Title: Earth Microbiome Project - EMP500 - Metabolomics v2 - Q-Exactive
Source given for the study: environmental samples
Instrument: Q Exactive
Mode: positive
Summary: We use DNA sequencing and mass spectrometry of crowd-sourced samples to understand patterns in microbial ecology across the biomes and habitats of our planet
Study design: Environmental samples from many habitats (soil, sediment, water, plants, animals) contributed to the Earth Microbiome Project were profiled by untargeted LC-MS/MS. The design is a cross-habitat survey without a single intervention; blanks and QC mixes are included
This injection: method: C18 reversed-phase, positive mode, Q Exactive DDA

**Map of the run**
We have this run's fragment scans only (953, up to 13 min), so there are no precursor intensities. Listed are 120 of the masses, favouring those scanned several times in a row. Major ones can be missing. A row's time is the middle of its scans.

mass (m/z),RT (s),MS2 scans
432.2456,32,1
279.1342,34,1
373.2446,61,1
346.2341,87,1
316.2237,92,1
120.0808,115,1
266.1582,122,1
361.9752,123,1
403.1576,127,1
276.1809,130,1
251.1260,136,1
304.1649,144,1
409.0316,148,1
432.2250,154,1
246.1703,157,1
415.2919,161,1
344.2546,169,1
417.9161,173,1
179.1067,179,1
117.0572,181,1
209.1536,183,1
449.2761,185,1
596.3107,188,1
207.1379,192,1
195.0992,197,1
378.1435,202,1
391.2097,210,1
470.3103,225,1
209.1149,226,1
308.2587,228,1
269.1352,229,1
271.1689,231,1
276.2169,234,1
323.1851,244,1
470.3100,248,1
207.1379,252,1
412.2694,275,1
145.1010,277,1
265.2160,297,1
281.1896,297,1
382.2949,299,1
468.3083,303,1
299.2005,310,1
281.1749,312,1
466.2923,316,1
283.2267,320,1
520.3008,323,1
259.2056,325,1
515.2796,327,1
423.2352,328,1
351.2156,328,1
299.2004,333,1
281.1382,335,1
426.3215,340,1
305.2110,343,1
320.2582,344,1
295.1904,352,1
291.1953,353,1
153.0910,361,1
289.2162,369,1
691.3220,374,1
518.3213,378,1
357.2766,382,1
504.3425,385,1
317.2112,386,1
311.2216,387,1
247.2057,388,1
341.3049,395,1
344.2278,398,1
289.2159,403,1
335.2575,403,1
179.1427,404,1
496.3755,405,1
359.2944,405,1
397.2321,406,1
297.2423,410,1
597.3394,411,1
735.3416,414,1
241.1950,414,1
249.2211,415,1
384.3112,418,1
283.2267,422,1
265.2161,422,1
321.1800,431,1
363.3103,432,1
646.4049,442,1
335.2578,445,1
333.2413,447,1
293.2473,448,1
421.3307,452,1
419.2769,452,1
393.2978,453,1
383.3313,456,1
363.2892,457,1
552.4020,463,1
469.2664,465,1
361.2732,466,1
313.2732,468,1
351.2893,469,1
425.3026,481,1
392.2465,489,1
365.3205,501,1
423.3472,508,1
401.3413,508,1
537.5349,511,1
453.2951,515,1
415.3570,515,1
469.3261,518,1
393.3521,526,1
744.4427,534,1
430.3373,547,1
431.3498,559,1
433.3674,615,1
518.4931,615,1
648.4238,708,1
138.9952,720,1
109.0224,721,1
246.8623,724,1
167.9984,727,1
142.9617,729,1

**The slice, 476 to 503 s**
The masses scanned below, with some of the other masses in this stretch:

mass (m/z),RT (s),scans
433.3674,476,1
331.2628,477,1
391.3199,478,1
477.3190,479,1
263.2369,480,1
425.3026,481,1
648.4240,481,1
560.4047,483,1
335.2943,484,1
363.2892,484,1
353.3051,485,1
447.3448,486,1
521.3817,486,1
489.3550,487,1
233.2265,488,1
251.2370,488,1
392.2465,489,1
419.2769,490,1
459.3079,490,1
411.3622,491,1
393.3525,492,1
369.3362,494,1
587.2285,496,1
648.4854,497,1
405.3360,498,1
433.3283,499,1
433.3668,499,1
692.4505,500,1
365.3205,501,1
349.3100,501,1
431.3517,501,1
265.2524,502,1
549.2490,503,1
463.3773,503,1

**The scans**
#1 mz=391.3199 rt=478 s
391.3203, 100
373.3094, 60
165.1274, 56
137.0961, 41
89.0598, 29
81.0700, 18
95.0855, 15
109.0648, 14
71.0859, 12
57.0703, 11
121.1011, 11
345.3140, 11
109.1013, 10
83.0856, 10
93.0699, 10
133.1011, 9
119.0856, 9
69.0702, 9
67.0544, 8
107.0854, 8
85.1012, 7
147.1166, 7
Best ion formula, uncertain: C25H43O3+. Estimated probability 0.77.
Fragment ions:
57.0703 C4H9+
67.0544 C5H7+
69.0702 C5H9+
71.0859 C5H11+
81.0700 C6H9+
83.0856 C6H11+
85.1012 C6H13+
93.0699 C7H9+
95.0855 C7H11+
107.0854 C8H11+
109.0648 C7H9O+
109.1013 C8H13+
119.0856 C9H11+
121.1011 C9H13+
133.1011 C10H13+
137.0961 C9H13O+
147.1166 C11H15+
165.1274 C11H17O+
373.3094 C25H41O2+ loss of H2O
391.3203 C25H43O3+ (precursor)

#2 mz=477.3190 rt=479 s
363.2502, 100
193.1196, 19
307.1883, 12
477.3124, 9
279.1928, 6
Formula candidates: C26H46NaO6+ 0.18. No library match.

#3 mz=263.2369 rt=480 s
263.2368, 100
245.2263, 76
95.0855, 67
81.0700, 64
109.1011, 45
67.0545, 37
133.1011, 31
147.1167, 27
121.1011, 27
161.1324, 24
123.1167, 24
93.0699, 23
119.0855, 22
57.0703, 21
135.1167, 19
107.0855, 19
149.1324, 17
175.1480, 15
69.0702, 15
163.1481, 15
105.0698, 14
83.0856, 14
The ion is C18H31O+. Estimated probability 1.00.
Fragment ions:
57.0703 C4H9+
67.0545 C5H7+
69.0702 C5H9+
81.0700 C6H9+
83.0856 C6H11+
93.0699 C7H9+
95.0855 C7H11+
105.0698 C8H9+
107.0855 C8H11+
109.1011 C8H13+
119.0855 C9H11+
121.1011 C9H13+
123.1167 C9H15+
133.1011 C10H13+
135.1167 C10H15+
147.1167 C11H15+
149.1324 C11H17+
161.1324 C12H17+
163.1481 C12H19+
175.1480 C13H19+ loss of C5H12O
245.2263 C18H29+ loss of H2O
263.2368 C18H31O+ (precursor)

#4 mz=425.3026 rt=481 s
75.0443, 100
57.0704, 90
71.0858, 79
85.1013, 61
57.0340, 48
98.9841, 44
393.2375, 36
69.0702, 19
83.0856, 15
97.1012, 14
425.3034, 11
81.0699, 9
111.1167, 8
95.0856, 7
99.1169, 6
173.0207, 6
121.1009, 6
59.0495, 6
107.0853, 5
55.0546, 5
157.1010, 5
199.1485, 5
A weak lead: LPA O-18:0, C21H45O6P, [M+H]+. Estimated probability 0.51.
Fragment ions:
55.0546 C4H7+
57.0340 C3H5O+
57.0704 C4H9+
59.0495 C3H7O+
69.0702 C5H9+
71.0858 C5H11+
75.0443 C3H7O2+
81.0699 C6H9+
83.0856 C6H11+
85.1013 C6H13+
95.0856 C7H11+
97.1012 C7H13+
98.9841 H4O4P+
99.1169 C7H15+
107.0853 C8H11+
111.1167 C8H15+
121.1009 C9H13+
157.1010 C12H13+
173.0207 C3H10O6P+
199.1485 C15H19+
425.3034 C21H46O6P+ (precursor)

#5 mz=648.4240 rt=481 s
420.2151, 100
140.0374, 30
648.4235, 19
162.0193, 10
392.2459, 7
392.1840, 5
Best ion formula, uncertain: C38H59NNaO6+. This ion alone may not settle the call. Estimated probability 0.54.
Fragment ions:
392.1840 C22H27NNaO4+
420.2151 C24H31NNaO4+
648.4235 C38H59NNaO6+ (precursor)

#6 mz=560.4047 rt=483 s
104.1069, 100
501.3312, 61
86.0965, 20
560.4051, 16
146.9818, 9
Probably LPC O-20:0, C28H60NO6P, as [M+Na]+. Estimated probability 0.78.
Fragment ions:
86.0965 C5H12N+
104.1069 C5H14NO+
146.9818 C2H5NaO4P+
501.3312 C25H51NaO6P+ loss of C3H9N
560.4051 C28H60NNaO6P+ (precursor)

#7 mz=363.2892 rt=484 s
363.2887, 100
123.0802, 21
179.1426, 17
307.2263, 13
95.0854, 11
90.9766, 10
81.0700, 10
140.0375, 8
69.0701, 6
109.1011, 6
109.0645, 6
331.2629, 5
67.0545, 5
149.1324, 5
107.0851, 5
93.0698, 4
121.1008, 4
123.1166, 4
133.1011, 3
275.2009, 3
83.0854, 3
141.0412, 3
The ion is C23H39O3+. Estimated probability 0.99.
Fragment ions:
67.0545 C5H7+
69.0701 C5H9+
81.0700 C6H9+
83.0854 C6H11+
93.0698 C7H9+
95.0854 C7H11+
107.0851 C8H11+
109.0645 C7H9O+
109.1011 C8H13+
121.1008 C9H13+
123.0802 C8H11O+
123.1166 C9H15+
133.1011 C10H13+
149.1324 C11H17+
179.1426 C12H19O+
275.2009 C18H27O2+ loss of C5H12O
307.2263 C19H31O3+ loss of C4H8
331.2629 C22H35O2+ loss of CH4O
363.2887 C23H39O3+ (precursor)
Ranked candidates for C23H38O3 [M+H]+:
29% methyl 11-(3,4-dimethyl-5-pentylfuran-2-yl)undec-10-enoate, CCCCCc1oc(C=CCCCCCCCCC(=O)OC)c(C)c1C
71% none of these

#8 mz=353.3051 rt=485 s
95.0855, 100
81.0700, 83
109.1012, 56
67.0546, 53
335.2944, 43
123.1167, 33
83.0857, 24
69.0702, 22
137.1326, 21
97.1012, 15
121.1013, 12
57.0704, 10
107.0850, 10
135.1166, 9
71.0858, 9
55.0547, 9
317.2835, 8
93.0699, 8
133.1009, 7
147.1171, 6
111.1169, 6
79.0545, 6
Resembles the [M+H-H2O]+ spectrum of FA 18:1;O2 (m/z 297.2424); the precursor differs by +C4H8. 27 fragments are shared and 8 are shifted. Ion formula C22H41O3+. Most simply C4H8 more (longer chain), position undetermined. The link is tentative.
Fragment ions:
55.0547 C4H7+
57.0704 C4H9+
67.0546 C5H7+
69.0702 C5H9+
71.0858 C5H11+
79.0545 C6H7+
81.0700 C6H9+
83.0857 C6H11+
93.0699 C7H9+
95.0855 C7H11+
97.1012 C7H13+
107.0850 C8H11+
109.1012 C8H13+
111.1169 C8H15+
121.1013 C9H13+
123.1167 C9H15+
133.1009 C10H13+
135.1166 C10H15+
137.1326 C10H17+
147.1171 C11H15+
317.2835 C22H37O+ loss of 2 H2O
335.2944 C22H39O2+ loss of H2O

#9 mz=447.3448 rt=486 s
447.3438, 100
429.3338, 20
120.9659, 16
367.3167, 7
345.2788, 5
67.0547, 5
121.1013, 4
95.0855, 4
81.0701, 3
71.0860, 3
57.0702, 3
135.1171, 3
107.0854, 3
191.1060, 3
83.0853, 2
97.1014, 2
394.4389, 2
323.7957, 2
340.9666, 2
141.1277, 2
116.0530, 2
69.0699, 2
Best ion formula, uncertain: C26H48NaO4+. This ion alone may not settle the call. Estimated probability 0.88.
Fragment ions:
57.0702 C4H9+
67.0547 C5H7+
69.0699 C5H9+
71.0860 C5H11+
81.0701 C6H9+
83.0853 C6H11+
95.0855 C7H11+
97.1014 C7H13+
107.0854 C8H11+
121.1013 C9H13+
135.1171 C10H15+
141.1277 C9H17O+
191.1060 C12H15O2+
345.2788 C23H37O2+
429.3338 C26H46NaO3+ loss of H2O
447.3438 C26H48NaO4+ (precursor)

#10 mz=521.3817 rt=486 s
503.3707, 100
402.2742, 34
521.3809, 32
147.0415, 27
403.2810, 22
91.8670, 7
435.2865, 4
Losses from the precursor: H2O to 503.3707. Formula candidates: C29H54NaO6+ 0.56. Top candidate: [M+Na]+ of C29H54O6. Assuming C29H54NaO6+: fragment formulas: 503.3707 C29H52NaO5+, 403.2810 C23H40NaO4+, 147.0415 C7H8NaO2+. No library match.

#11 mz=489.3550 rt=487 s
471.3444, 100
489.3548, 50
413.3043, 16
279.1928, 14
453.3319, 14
Best ion formula, uncertain: C28H50NaO5+. Estimated probability 0.83.
Fragment ions:
279.1928 C15H28NaO3+
471.3444 C28H48NaO4+ loss of H2O
489.3548 C28H50NaO5+ (precursor)

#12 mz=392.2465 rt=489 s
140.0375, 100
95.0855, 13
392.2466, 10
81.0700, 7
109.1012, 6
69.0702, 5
Best ion formula, uncertain: C19H38NO5S+. Estimated probability 0.59.
Fragment ions:
69.0702 C5H9+
81.0700 C6H9+
95.0855 C7H11+
109.1012 C8H13+
140.0375 C3H10NO3S+
392.2466 C19H38NO5S+ (precursor)

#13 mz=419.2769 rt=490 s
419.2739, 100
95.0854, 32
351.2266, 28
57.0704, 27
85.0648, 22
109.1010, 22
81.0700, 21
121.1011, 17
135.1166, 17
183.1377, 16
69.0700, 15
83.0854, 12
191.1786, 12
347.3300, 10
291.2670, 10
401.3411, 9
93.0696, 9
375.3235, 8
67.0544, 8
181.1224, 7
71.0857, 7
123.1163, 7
Fragments with one fitting formula: 135.1166 C10H15+, 123.1163 C9H15+, 121.1011 C9H13+, 109.1010 C8H13+, 95.0854 C7H11+, 93.0696 C7H9+, 85.0648 C5H9O+, 83.0854 C6H11+, 81.0700 C6H9+, 71.0857 C5H11+, 69.0700 C5H9+, 67.0544 C5H7+. Formula: undetermined. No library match.

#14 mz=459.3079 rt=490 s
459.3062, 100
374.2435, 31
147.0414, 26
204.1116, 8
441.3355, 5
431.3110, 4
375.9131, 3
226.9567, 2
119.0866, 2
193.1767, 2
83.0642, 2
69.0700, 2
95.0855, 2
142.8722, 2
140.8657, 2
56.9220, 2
Fragments with one fitting formula: 95.0855 C7H11+, 69.0700 C5H9+. Formula: undetermined. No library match.

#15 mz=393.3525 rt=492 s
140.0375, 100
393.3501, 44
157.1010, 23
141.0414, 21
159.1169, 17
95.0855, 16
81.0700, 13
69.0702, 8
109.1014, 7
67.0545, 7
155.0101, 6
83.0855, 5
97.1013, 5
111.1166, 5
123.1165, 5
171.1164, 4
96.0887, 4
Best ion formula, uncertain: C29H45+. This scan alone may not settle the call.

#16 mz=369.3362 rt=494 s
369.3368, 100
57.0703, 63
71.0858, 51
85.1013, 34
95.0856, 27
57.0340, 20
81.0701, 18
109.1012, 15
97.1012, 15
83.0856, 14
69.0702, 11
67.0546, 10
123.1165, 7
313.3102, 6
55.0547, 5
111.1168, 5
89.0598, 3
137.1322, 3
The ion is C23H45O3+. Estimated probability 1.00.
Fragment ions:
55.0547 C4H7+
57.0340 C3H5O+
57.0703 C4H9+
67.0546 C5H7+
69.0702 C5H9+
71.0858 C5H11+
81.0701 C6H9+
83.0856 C6H11+
85.1013 C6H13+
95.0856 C7H11+
97.1012 C7H13+
109.1012 C8H13+
111.1168 C8H15+
123.1165 C9H15+
137.1322 C10H17+
313.3102 C20H41O2+ loss of C3H4O
369.3368 C23H45O3+ (precursor)

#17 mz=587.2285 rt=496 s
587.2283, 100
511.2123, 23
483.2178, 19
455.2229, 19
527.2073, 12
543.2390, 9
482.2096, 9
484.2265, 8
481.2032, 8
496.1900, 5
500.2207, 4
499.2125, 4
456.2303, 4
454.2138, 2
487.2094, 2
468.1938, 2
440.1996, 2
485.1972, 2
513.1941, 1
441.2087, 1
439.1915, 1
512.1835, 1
C35H31N4O5+; most likely C35H30N4O5 as [M+H]+. No structure assigned. Estimated probability 0.74. Class: Tetrapyrroles and derivatives.
Fragment ions:
456.2303 C31H28N4+•
481.2032 C32H25N4O+
484.2265 C34H30NO2+
485.1972 C31H25N4O2+
496.1900 C34H26NO3+ loss of CH5N3O2
499.2125 C32H27N4O2+ loss of C3H4O3
511.2123 C33H27N4O2+ loss of C2H4O3
527.2073 C33H27N4O3+ loss of C2H4O2
543.2390 C34H31N4O3+ loss of CO2
587.2283 C35H31N4O5+ (precursor)

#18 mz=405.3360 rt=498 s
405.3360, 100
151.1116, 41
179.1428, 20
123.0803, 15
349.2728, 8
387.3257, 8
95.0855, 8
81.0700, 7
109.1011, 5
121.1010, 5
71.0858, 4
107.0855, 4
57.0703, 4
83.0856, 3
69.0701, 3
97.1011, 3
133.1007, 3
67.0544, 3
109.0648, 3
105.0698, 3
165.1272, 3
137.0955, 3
Best ion formula, uncertain: C26H45O3+. Estimated probability 0.82.
Fragment ions:
57.0703 C4H9+
67.0544 C5H7+
69.0701 C5H9+
71.0858 C5H11+
81.0700 C6H9+
83.0856 C6H11+
95.0855 C7H11+
97.1011 C7H13+
105.0698 C8H9+
107.0855 C8H11+
109.0648 C7H9O+
109.1011 C8H13+
121.1010 C9H13+
123.0803 C8H11O+
133.1007 C10H13+
137.0955 C9H13O+
151.1116 C10H15O+
165.1272 C11H17O+
179.1428 C12H19O+
349.2728 C22H37O3+ loss of C4H8
387.3257 C26H43O2+ loss of H2O
405.3360 C26H45O3+ (precursor)

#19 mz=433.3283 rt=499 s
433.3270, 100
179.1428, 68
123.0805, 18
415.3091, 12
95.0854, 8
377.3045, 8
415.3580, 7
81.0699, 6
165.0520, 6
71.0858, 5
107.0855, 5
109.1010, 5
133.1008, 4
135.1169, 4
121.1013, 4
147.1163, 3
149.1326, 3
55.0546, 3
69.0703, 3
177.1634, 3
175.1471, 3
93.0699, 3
Fragments with one fitting formula: 149.1326 C11H17+, 147.1163 C11H15+, 135.1169 C10H15+, 133.1008 C10H13+, 123.0805 C8H11O+, 121.1013 C9H13+, 109.1010 C8H13+, 107.0855 C8H11+, 95.0854 C7H11+, 81.0699 C6H9+, 71.0858 C5H11+. Formula candidates: C25H46NaO4+ 0.10. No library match.

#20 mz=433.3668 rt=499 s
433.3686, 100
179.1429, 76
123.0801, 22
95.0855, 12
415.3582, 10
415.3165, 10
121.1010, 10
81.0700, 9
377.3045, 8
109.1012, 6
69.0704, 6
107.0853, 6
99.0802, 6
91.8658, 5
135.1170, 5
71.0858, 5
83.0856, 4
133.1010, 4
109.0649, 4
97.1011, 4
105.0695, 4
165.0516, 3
Best ion formula, uncertain: C28H49O3+. Estimated probability 0.69.
Fragment ions:
69.0704 C5H9+
71.0858 C5H11+
81.0700 C6H9+
83.0856 C6H11+
95.0855 C7H11+
97.1011 C7H13+
99.0802 C6H11O+
105.0695 C8H9+
107.0853 C8H11+
109.0649 C7H9O+
109.1012 C8H13+
121.1010 C9H13+
123.0801 C8H11O+
133.1010 C10H13+
135.1170 C10H15+
179.1429 C12H19O+
377.3045 C24H41O3+ loss of C4H8
415.3582 C28H47O2+ loss of H2O
433.3686 C28H49O3+ (precursor)

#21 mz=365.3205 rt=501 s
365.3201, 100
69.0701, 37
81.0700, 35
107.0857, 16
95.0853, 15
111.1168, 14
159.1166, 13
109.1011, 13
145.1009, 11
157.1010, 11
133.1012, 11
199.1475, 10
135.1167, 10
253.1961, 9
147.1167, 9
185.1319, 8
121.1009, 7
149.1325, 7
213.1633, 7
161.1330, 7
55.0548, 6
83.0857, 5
The ion is C27H41+. Estimated probability 0.99.
Fragment ions:
55.0548 C4H7+
69.0701 C5H9+
81.0700 C6H9+
83.0857 C6H11+
95.0853 C7H11+
107.0857 C8H11+
109.1011 C8H13+
111.1168 C8H15+
121.1009 C9H13+
133.1012 C10H13+
135.1167 C10H15+
145.1009 C11H13+
147.1167 C11H15+
149.1325 C11H17+
157.1010 C12H13+
159.1166 C12H15+
161.1330 C12H17+
185.1319 C14H17+
199.1475 C15H19+
213.1633 C16H21+
365.3201 C27H41+ (precursor)
Ranked candidates for C27H44O2 [M+H-2H2O]+:
9% CC(C)=CCCC(C)C1CCC2C3C(O)C=C4CC(O)CCC4(C)C3CCC12C
4% cholesta-5,7-dien-3beta,25-diol, CC(CCCC(C)(C)O)C1CCC2C3=CC=C4CC(O)CCC4(C)C3CCC21C
87% none of these

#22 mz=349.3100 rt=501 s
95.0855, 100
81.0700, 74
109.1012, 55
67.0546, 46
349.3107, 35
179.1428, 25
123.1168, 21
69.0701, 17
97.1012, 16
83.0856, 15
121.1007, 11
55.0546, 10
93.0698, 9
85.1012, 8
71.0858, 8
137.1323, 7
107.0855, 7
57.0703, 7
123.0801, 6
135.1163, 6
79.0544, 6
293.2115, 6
Level 3: related to FA 20:3, with +C3H6 (+42.0470 Da). (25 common, 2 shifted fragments) Ion C23H41O2+, neutral C23H40O2. Likely change: C3H6 more (longer chain). Treat the relationship as a lead only.
Fragment ions:
55.0546 C4H7+
57.0703 C4H9+
67.0546 C5H7+
69.0701 C5H9+
79.0544 C6H7+
81.0700 C6H9+
83.0856 C6H11+
93.0698 C7H9+
95.0855 C7H11+
97.1012 C7H13+
107.0855 C8H11+
109.1012 C8H13+
121.1007 C9H13+
123.1168 C9H15+
135.1163 C10H15+
137.1323 C10H17+
179.1428 C12H19O+
349.3107 C23H41O2+ (precursor)

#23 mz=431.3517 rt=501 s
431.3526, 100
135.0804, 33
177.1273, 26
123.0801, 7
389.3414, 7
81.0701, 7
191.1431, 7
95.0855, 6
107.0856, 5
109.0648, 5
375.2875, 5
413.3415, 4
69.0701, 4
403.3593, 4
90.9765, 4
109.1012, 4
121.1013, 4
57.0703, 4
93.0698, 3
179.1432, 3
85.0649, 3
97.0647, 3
The ion is C28H47O3+. Estimated probability 0.94.
Fragment ions:
57.0703 C4H9+
69.0701 C5H9+
81.0701 C6H9+
85.0649 C5H9O+
93.0698 C7H9+
95.0855 C7H11+
97.0647 C6H9O+
107.0856 C8H11+
109.0648 C7H9O+
109.1012 C8H13+
121.1013 C9H13+
123.0801 C8H11O+
135.0804 C9H11O+
177.1273 C12H17O+
179.1432 C12H19O+
191.1431 C13H19O+
389.3414 C26H45O2+ loss of C2H2O
413.3415 C28H45O2+ loss of H2O
431.3526 C28H47O3+ (precursor)

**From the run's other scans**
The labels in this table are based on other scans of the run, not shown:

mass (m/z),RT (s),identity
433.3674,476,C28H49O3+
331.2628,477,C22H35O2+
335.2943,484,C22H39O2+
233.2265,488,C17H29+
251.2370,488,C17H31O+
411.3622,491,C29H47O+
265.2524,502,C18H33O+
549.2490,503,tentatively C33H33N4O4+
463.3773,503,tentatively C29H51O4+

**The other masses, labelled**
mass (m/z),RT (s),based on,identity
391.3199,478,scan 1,tentatively C25H43O3+
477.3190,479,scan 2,no label
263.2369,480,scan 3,C18H31O+
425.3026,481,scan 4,"tentatively LPA O-18:0, C21H45O6P [M+H]+"
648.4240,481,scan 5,tentatively C38H59NNaO6+
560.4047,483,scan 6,"likely LPC O-20:0, C28H60NO6P [M+Na]+"
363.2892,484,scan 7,C23H39O3+
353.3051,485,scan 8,C22H41O3+
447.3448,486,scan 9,tentatively C26H48NaO4+
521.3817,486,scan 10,no label
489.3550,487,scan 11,tentatively C28H50NaO5+
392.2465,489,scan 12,tentatively C19H38NO5S+
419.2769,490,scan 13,no label
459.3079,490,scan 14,no label
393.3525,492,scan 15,tentatively C29H45+
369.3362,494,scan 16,C23H45O3+
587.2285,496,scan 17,probably C35H30N4O5 [M+H]+
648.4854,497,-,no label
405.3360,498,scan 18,tentatively C26H45O3+
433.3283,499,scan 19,no label
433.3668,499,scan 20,tentatively C28H49O3+
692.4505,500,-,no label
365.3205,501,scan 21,C27H41+
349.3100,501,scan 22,C23H41O2+
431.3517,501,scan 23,C28H47O3+